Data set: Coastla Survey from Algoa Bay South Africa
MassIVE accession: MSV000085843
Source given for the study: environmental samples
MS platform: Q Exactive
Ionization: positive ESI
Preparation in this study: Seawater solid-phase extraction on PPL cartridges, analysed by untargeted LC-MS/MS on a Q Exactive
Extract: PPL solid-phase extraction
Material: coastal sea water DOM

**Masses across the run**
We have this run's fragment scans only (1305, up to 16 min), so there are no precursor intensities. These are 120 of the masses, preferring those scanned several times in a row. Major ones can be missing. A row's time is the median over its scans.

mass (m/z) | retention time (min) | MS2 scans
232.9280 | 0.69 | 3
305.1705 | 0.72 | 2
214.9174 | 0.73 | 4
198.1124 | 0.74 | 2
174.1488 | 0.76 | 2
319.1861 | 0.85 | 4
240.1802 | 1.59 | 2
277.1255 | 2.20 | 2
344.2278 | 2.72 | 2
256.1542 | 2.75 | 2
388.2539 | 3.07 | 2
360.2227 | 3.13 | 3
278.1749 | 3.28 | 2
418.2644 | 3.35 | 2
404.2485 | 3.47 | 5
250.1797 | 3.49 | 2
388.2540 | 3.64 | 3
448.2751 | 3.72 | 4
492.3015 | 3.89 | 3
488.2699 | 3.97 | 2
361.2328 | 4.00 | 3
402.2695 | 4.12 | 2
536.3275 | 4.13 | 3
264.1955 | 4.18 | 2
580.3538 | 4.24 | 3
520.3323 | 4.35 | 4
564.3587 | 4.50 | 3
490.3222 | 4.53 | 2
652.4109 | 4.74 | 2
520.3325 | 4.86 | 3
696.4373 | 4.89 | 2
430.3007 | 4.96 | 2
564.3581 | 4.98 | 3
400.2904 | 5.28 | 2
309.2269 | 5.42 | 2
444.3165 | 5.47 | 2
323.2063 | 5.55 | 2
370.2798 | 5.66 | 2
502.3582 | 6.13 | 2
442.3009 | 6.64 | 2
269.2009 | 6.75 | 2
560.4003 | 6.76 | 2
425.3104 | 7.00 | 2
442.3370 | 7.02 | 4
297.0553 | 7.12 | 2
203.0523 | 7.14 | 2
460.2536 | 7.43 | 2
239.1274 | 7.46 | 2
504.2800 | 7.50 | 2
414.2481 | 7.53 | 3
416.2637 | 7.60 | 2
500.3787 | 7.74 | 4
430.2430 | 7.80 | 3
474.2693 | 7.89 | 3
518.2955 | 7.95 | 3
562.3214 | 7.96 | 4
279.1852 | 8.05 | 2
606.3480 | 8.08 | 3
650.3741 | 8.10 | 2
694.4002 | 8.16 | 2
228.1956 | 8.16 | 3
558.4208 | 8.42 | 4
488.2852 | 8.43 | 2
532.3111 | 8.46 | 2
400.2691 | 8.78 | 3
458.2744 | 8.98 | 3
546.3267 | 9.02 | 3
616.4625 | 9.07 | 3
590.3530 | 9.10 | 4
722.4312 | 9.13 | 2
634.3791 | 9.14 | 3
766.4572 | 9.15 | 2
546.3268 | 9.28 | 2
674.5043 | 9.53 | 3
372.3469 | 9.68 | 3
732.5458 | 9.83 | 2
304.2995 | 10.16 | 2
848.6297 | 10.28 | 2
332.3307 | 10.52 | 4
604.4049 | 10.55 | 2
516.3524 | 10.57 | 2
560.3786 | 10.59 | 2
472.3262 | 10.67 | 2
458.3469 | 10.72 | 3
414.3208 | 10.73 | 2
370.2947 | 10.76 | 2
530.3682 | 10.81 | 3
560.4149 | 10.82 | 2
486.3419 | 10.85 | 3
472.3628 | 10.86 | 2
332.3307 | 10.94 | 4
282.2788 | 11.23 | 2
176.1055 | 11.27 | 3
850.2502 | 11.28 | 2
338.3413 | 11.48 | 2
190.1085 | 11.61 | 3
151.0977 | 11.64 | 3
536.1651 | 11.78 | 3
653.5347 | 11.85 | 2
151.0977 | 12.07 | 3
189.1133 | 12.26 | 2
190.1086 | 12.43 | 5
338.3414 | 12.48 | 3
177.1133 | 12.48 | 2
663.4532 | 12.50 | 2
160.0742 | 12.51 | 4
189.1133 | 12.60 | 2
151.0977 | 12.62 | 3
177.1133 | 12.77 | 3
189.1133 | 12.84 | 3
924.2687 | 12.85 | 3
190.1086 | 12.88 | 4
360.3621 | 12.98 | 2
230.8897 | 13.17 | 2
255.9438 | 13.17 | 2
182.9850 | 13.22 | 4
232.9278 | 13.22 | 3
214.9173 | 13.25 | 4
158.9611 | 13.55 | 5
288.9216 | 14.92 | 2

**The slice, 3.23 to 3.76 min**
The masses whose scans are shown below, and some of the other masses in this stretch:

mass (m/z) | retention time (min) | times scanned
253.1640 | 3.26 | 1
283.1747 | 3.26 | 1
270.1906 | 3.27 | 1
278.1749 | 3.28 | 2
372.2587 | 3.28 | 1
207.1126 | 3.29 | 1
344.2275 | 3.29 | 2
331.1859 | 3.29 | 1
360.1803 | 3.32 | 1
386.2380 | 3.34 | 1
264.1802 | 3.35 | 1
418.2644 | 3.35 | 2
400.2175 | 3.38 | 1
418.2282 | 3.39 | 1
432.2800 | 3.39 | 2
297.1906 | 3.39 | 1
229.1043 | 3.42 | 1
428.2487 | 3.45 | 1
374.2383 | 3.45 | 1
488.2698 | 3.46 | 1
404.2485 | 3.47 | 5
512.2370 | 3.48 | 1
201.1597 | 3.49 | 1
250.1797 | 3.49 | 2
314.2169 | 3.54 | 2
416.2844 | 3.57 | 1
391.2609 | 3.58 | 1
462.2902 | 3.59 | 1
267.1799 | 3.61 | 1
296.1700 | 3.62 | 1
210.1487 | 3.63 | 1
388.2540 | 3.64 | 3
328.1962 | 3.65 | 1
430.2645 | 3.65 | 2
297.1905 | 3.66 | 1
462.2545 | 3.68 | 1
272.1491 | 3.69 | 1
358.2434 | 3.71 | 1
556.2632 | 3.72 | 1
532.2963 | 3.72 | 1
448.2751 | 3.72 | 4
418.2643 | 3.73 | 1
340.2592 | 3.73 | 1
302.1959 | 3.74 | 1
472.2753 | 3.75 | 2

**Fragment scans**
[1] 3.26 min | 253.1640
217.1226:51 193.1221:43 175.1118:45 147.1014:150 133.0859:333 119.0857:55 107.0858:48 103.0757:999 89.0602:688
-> Fragments: 147.1014 C7H15O3+, 119.0857 C9H11+, 107.0858 C8H11+, 103.0757 C5H11O2+, 89.0602 C4H9O2+. Likely 2,5,8,11,14-Pentaoxahexadecan-16-ol, COCCOCCOCCOCCOCCO (C11H24O6, [M+H]+). Likely class: Organooxygen compounds.
Candidates for C11H24O6 [M+H]+, with the chance of each:
- 2,5,8,11,14-Pentaoxahexadecan-16-ol, COCCOCCOCCOCCOCCO: 0.80
- not listed: 0.20

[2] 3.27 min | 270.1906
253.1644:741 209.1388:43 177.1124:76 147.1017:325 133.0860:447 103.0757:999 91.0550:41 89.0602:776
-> Elutes with scan 1, and the two masses fit one molecule, C11H24O6, as [M+H]+ there and [M+NH4]+ here. Peaks explained: 253.1644 C11H25O6+, 103.0757 C5H11O2+, 89.0602 C4H9O2+. Best structure, with high confidence: 2,5,8,11,14-Pentaoxahexadecan-16-ol, COCCOCCOCCOCCOCCO (C11H24O6, [M+NH4]+). Likely class: Organooxygen compounds.
Candidates for C11H24O6 [M+NH4]+, with the chance of each:
- 2,5,8,11,14-Pentaoxahexadecan-16-ol, COCCOCCOCCOCCOCCO: 0.95
- not listed: 0.05

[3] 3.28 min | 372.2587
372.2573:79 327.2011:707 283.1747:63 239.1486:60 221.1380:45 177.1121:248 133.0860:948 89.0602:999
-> Assigned product ions: 327.2011 C14H31O8+, 177.1121 C8H17O4+, 89.0602 C4H9O2+. Likely formula C16H34O8 ([M+NH4]+, ion C16H38NO8+). Likely class: Organooxygen compounds.
Candidates for C16H34O8 [M+NH4]+, with the chance of each:
- CCOCCOCCOCCOCCOCCOCCOCCO: 0.20
- not listed: 0.80

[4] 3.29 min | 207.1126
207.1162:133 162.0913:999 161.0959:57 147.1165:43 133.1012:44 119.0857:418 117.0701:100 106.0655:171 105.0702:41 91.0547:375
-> [M+H]+ of C11H14N2O2. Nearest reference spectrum Phenylethylmalonamide, CCC(C(N)=O)(C(N)=O)c1ccccc1; the fit is partial, so an isomer is as likely. Class: Benzenoids / Benzene and substituted derivatives.

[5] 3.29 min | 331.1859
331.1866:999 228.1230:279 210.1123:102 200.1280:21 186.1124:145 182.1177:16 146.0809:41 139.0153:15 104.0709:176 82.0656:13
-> Assigned product ions: 228.1230 C11H18NO4+, 104.0709 C4H10NO2+. The ion is C15H27N2O6+. Likely class: Carboxylic acids and derivatives.
Candidates for C15H26N2O6 [M+H]+, with the chance of each:
- O=C(O)CCCNC(=O)CCCCCC(=O)NCCCC(=O)O: 0.26
- not listed: 0.74

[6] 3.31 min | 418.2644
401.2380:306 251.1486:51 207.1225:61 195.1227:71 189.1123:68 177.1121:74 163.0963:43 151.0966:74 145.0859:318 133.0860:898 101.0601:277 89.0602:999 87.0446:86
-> Assigned ions: 401.2380 C17H37O10+, 145.0859 C7H13O3+, 89.0602 C4H9O2+. Likely formula C17H36O10 ([M+NH4]+, ion C17H40NO10+).
Candidates for C17H36O10 [M+NH4]+, with the chance of each:
- OCCOCCOCCOCCOCCOCC(O)COCCOCCO (in silico): 0.08
- OCCOCCOCCOCCOCC(O)COCCOCCOCCO (in silico): 0.07
- not listed: 0.85

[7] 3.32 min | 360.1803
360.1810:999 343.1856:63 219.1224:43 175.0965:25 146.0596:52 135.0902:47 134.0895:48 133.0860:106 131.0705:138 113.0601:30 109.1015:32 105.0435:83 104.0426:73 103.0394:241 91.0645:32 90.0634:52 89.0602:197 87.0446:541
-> Assigned product ions: 131.0705 C6H11O3+, 103.0394 C4H7O3+, 87.0446 C4H7O2+. Tentative composition C20H26NO5+.

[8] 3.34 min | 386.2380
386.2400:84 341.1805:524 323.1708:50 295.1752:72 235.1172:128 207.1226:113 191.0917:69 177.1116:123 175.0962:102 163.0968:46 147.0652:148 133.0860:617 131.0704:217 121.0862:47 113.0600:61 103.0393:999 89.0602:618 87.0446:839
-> Likely formula C16H32O9 ([M+NH4]+, ion C16H36NO9+).
Candidates for C16H32O9 [M+NH4]+, with the chance of each:
- CCOC(=O)COCCOCCOCCOCCOCCOCCO: 0.16
- not listed: 0.84

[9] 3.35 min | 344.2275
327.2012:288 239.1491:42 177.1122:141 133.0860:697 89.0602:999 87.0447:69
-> Fragments: 327.2012 C14H31O8+, 89.0602 C4H9O2+. Best structure, with high confidence: heptaethylene glycol, OCCOCCOCCOCCOCCOCCOCCO (C14H30O8, [M+NH4]+).
Candidates for C14H30O8 [M+NH4]+, with the chance of each:
- heptaethylene glycol, OCCOCCOCCOCCOCCOCCOCCO: 0.96
- not listed: 0.04

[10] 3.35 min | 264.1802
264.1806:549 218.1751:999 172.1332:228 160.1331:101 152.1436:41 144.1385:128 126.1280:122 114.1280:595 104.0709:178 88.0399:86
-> Peaks explained: 218.1751 C11H24NO3+, 172.1332 C9H18NO2+, 160.1331 C8H18NO2+, 126.1280 C8H16N+, 114.1280 C7H16N+, 104.0709 C4H10NO2+. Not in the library, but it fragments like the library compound (CC(C)CC(NCC(O)C(O)CO)C(=O)O) offset by +28.0313 = +C2H4. That gives C12H25NO5 ([M+H]+). Treat the relationship as a lead only.

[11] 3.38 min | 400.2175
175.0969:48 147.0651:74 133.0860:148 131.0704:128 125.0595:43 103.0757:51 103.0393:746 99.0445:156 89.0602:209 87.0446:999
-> Assigned ions: 147.0651 C6H11O4+, 131.0704 C6H11O3+, 103.0393 C4H7O3+, 99.0445 C5H7O2+, 89.0602 C4H9O2+, 87.0446 C4H7O2+. Tentative composition C16H34NO10+.

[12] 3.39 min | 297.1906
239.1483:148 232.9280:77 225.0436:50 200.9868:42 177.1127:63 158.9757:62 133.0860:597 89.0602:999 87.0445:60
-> Fragment formulas: 177.1127 C8H17O4+, 89.0602 C4H9O2+. Likely formula C13H28O7 ([M+H]+, ion C13H29O7+). Likely class: Organooxygen compounds.

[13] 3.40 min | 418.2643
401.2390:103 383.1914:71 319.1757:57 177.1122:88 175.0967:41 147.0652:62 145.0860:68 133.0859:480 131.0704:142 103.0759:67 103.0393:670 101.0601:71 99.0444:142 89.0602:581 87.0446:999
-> Peaks explained: 131.0704 C6H11O3+, 103.0393 C4H7O3+, 89.0602 C4H9O2+, 87.0446 C4H7O2+. Likely formula C17H36O10 ([M+NH4]+, ion C17H40NO10+).

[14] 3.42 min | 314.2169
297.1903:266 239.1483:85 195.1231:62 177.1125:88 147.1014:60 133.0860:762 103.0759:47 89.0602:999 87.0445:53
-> Assigned ions: 195.1231 C8H19O5+, 147.1014 C7H15O3+, 103.0759 C5H11O2+, 89.0602 C4H9O2+, 87.0445 C4H7O2+. Likely formula C13H28O7 ([M+NH4]+, ion C13H32NO7+). Likely class: Organooxygen compounds.

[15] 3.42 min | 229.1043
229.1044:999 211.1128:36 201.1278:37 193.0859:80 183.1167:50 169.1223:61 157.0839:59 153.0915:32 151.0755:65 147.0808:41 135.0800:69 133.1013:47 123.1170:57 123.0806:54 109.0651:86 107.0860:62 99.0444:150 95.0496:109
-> Tentative composition C9H18NaO5+. This ion alone may not settle the call.

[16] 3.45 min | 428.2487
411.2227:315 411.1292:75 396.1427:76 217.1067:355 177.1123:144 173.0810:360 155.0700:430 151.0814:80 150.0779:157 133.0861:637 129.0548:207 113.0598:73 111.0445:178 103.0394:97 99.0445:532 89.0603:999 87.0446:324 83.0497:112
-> Fragment formulas: 173.0810 C8H13O4+, 155.0700 C8H11O3+, 99.0445 C5H7O2+, 89.0603 C4H9O2+. Likely formula C18H34O10 ([M+NH4]+, ion C18H38NO10+).

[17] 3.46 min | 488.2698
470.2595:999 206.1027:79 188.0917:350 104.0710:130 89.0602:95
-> C20H42NO12+ fits the precursor's mass; [M+H]+ of C20H41NO12. Structure not assigned.

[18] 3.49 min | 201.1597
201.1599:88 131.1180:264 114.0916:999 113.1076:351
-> Peaks explained: 114.0916 C6H12NO+, 113.1076 C6H13N2+. Likely formula C10H20N2O2 ([M+H]+, ion C10H21N2O2+).

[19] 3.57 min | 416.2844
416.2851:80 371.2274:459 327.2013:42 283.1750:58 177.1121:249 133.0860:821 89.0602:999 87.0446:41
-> Mass differences fit C2H7N to 371.2274. Fragments: 371.2274 C16H35O9+, 283.1750 C12H27O7+, 177.1121 C8H17O4+, 89.0602 C4H9O2+. Likely formula C18H38O9 ([M+NH4]+, ion C18H42NO9+). Likely class: Organooxygen compounds.
Candidates for C18H38O9 [M+NH4]+, with the chance of each:
- 3,6,9,12,15,18,21,24-octaoxahexacosan-1-ol, CCOCCOCCOCCOCCOCCOCCOCCOCCO: 0.41
- not listed: 0.59

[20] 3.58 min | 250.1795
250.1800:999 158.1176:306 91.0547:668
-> Fragments: 158.1176 C8H16NO2+, 91.0547 C7H7+. Likely formula C15H24NO2 ([M]+, ion C15H24NO2+).
Candidates, with the chance of each:
- C[N+](C)(CCCCCC(=O)O)Cc1ccccc1 as [M]+ (in silico): 0.21
- 8-(benzylamino)octanoic acid, O=C(O)CCCCCCCNCc1ccccc1 as [M+H]+: 0.03
- not listed: 0.76

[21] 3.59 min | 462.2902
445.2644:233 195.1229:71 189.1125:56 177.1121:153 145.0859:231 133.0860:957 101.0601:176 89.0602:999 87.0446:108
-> Assigned product ions: 445.2644 C19H41O11+, 177.1121 C8H17O4+, 89.0602 C4H9O2+, 87.0446 C4H7O2+. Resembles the [M+NH4]+ spectrum of undecaethylene glycol (OCCOCCOCCOCCOCCOCCOCCOCCOCCOCCOCCO, m/z 520.3328); the precursor differs by -C3H6O. Formula C19H40O11, [M+NH4]+. The link is tentative.

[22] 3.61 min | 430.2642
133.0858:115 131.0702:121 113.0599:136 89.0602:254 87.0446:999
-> Fragments: 131.0702 C6H11O3+, 113.0599 C6H9O2+, 89.0602 C4H9O2+, 87.0446 C4H7O2+. Likely formula C18H36O10 ([M+NH4]+, ion C18H40NO10+).
Candidates for C18H36O10 [M+NH4]+, with the chance of each:
- CC(=O)OCCOCCOCCOCCOCCOCCOCCOCCO (in silico): 0.19
- OCCOCCOCCOC=COCCOCCOCCOCCOCCO: 0.04
- not listed: 0.77

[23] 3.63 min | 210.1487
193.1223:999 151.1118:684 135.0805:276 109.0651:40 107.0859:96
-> Fragments: 193.1223 C12H17O2+, 151.1118 C10H15O+, 135.0805 C9H11O+, 109.0651 C7H9O+, 107.0859 C8H11+. The ion is C12H20NO2+.

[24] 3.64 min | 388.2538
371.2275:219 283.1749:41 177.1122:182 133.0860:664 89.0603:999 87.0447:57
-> Peaks explained: 371.2275 C16H35O9+, 177.1122 C8H17O4+, 89.0603 C4H9O2+. Best structure, with high confidence: Octaethylene glycol, OCCOCCOCCOCCOCCOCCOCCOCCO (C16H34O9, [M+NH4]+). Likely class: Organooxygen compounds.
Candidates for C16H34O9 [M+NH4]+, with the chance of each:
- Octaethylene glycol, OCCOCCOCCOCCOCCOCCOCCOCCO: 0.91
- not listed: 0.09

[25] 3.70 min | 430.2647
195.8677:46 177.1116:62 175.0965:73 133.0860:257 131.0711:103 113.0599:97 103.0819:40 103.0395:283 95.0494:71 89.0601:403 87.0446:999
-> Fragment formulas: 103.0395 C4H7O3+, 89.0601 C4H9O2+, 87.0446 C4H7O2+. Likely formula C18H36O10 ([M+NH4]+, ion C18H40NO10+).
Candidates for C18H36O10 [M+NH4]+, with the chance of each:
- CC(=O)OCCOCCOCCOCCOCCOCCOCCOCCO (in silico): 0.19
- OCCOCCOCCOC=COCCOCCOCCOCCOCCO: 0.04
- not listed: 0.77

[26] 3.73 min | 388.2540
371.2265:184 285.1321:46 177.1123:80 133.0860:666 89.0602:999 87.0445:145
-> Fragments: 177.1123 C8H17O4+, 89.0602 C4H9O2+, 87.0445 C4H7O2+. [M+NH4]+ of C16H34O9: Octaethylene glycol, OCCOCCOCCOCCOCCOCCOCCOCCO, or an isomer much like it. Likely class: Organooxygen compounds.
Candidates for C16H34O9 [M+NH4]+, with the chance of each:
- Octaethylene glycol, OCCOCCOCCOCCOCCOCCOCCOCCO: 0.45
- not listed: 0.55

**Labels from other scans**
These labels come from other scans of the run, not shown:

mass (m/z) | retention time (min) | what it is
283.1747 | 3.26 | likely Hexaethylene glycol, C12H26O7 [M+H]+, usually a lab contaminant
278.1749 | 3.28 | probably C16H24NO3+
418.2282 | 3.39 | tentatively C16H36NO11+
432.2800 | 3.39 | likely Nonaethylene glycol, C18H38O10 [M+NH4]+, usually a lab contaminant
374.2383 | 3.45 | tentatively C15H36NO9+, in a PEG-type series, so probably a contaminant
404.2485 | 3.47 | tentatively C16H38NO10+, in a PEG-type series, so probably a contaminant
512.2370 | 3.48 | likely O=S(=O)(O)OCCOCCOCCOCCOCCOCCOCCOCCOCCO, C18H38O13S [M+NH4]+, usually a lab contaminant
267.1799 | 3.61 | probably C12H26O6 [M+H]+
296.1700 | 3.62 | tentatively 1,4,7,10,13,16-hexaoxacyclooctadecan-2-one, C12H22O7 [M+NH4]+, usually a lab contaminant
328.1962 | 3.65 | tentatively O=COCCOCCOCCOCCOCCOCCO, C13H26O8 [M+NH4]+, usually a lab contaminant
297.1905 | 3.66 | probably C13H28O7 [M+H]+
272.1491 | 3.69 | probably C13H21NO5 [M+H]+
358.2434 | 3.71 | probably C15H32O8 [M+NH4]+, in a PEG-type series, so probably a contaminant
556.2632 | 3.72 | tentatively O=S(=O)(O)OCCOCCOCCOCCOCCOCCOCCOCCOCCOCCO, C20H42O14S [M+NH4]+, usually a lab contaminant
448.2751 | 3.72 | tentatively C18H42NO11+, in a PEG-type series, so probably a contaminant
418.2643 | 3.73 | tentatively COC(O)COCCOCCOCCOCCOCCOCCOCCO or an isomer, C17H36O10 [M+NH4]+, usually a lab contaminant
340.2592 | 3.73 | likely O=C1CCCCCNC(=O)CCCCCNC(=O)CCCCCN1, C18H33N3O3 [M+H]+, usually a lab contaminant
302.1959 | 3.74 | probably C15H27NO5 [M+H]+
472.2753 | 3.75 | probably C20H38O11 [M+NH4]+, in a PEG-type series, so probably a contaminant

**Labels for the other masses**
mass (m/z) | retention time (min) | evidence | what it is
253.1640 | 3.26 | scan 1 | likely 2,5,8,11,14-Pentaoxahexadecan-16-ol, C11H24O6 [M+H]+, usually a lab contaminant
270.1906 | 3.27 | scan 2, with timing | probably [M+NH4]+ of the molecule that gives 253.1640 (likely 2,5,8,11,14-Pentaoxahexadecan-16-ol), usually a lab contaminant
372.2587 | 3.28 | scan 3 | probably C16H34O8 [M+NH4]+, in a PEG-type series, so probably a contaminant
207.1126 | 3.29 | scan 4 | tentatively Phenylethylmalonamide or an isomer, C11H14N2O2 [M+H]+
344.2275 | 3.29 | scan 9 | heptaethylene glycol, C14H30O8 [M+NH4]+, usually a lab contaminant
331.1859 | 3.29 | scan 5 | C15H27N2O6+
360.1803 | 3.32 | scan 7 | tentatively C20H26NO5+
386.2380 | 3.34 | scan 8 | probably C16H32O9 [M+NH4]+, in a PEG-type series, so probably a contaminant
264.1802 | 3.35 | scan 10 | probably C12H25NO5 [M+H]+
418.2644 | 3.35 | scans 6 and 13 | probably C17H36O10 [M+NH4]+, in a PEG-type series, so probably a contaminant
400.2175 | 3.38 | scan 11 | tentatively C16H34NO10+, in a PEG-type series, so probably a contaminant
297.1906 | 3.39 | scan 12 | probably C13H28O7 [M+H]+
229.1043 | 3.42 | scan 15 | tentatively C9H18NaO5+
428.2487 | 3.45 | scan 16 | probably C18H34O10 [M+NH4]+, in a PEG-type series, so probably a contaminant
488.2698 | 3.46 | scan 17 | probably C20H41NO12 [M+H]+, in a PEG-type series, so probably a contaminant
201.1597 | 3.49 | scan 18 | probably C10H20N2O2 [M+H]+
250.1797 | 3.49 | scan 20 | probably C15H24NO2 [M]+
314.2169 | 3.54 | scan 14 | probably C13H28O7 [M+NH4]+, in a PEG-type series, so probably a contaminant
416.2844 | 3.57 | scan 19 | probably C18H38O9 [M+NH4]+, in a PEG-type series, so probably a contaminant
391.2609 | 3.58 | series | probably a PEG-type polymer or detergent, in a series 44.026 Da apart in neutral mass
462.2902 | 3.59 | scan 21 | probably C19H40O11 [M+NH4]+, in a PEG-type series, so probably a contaminant
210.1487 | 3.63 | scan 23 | C12H20NO2+
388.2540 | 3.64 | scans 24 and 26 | Octaethylene glycol, C16H34O9 [M+NH4]+, usually a lab contaminant
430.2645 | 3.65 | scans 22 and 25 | probably C18H36O10 [M+NH4]+, in a PEG-type series, so probably a contaminant
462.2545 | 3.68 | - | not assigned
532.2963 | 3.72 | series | probably a PEG-type polymer or detergent, in a series 44.026 Da apart in neutral mass

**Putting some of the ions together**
- At 3.26 min, 2 masses probably come from one molecule, likely 2,5,8,11,14-Pentaoxahexadecan-16-ol (C11H24O6), usually a lab contaminant: 253.1640 [M+H]+ and 270.1906 [M+NH4]+.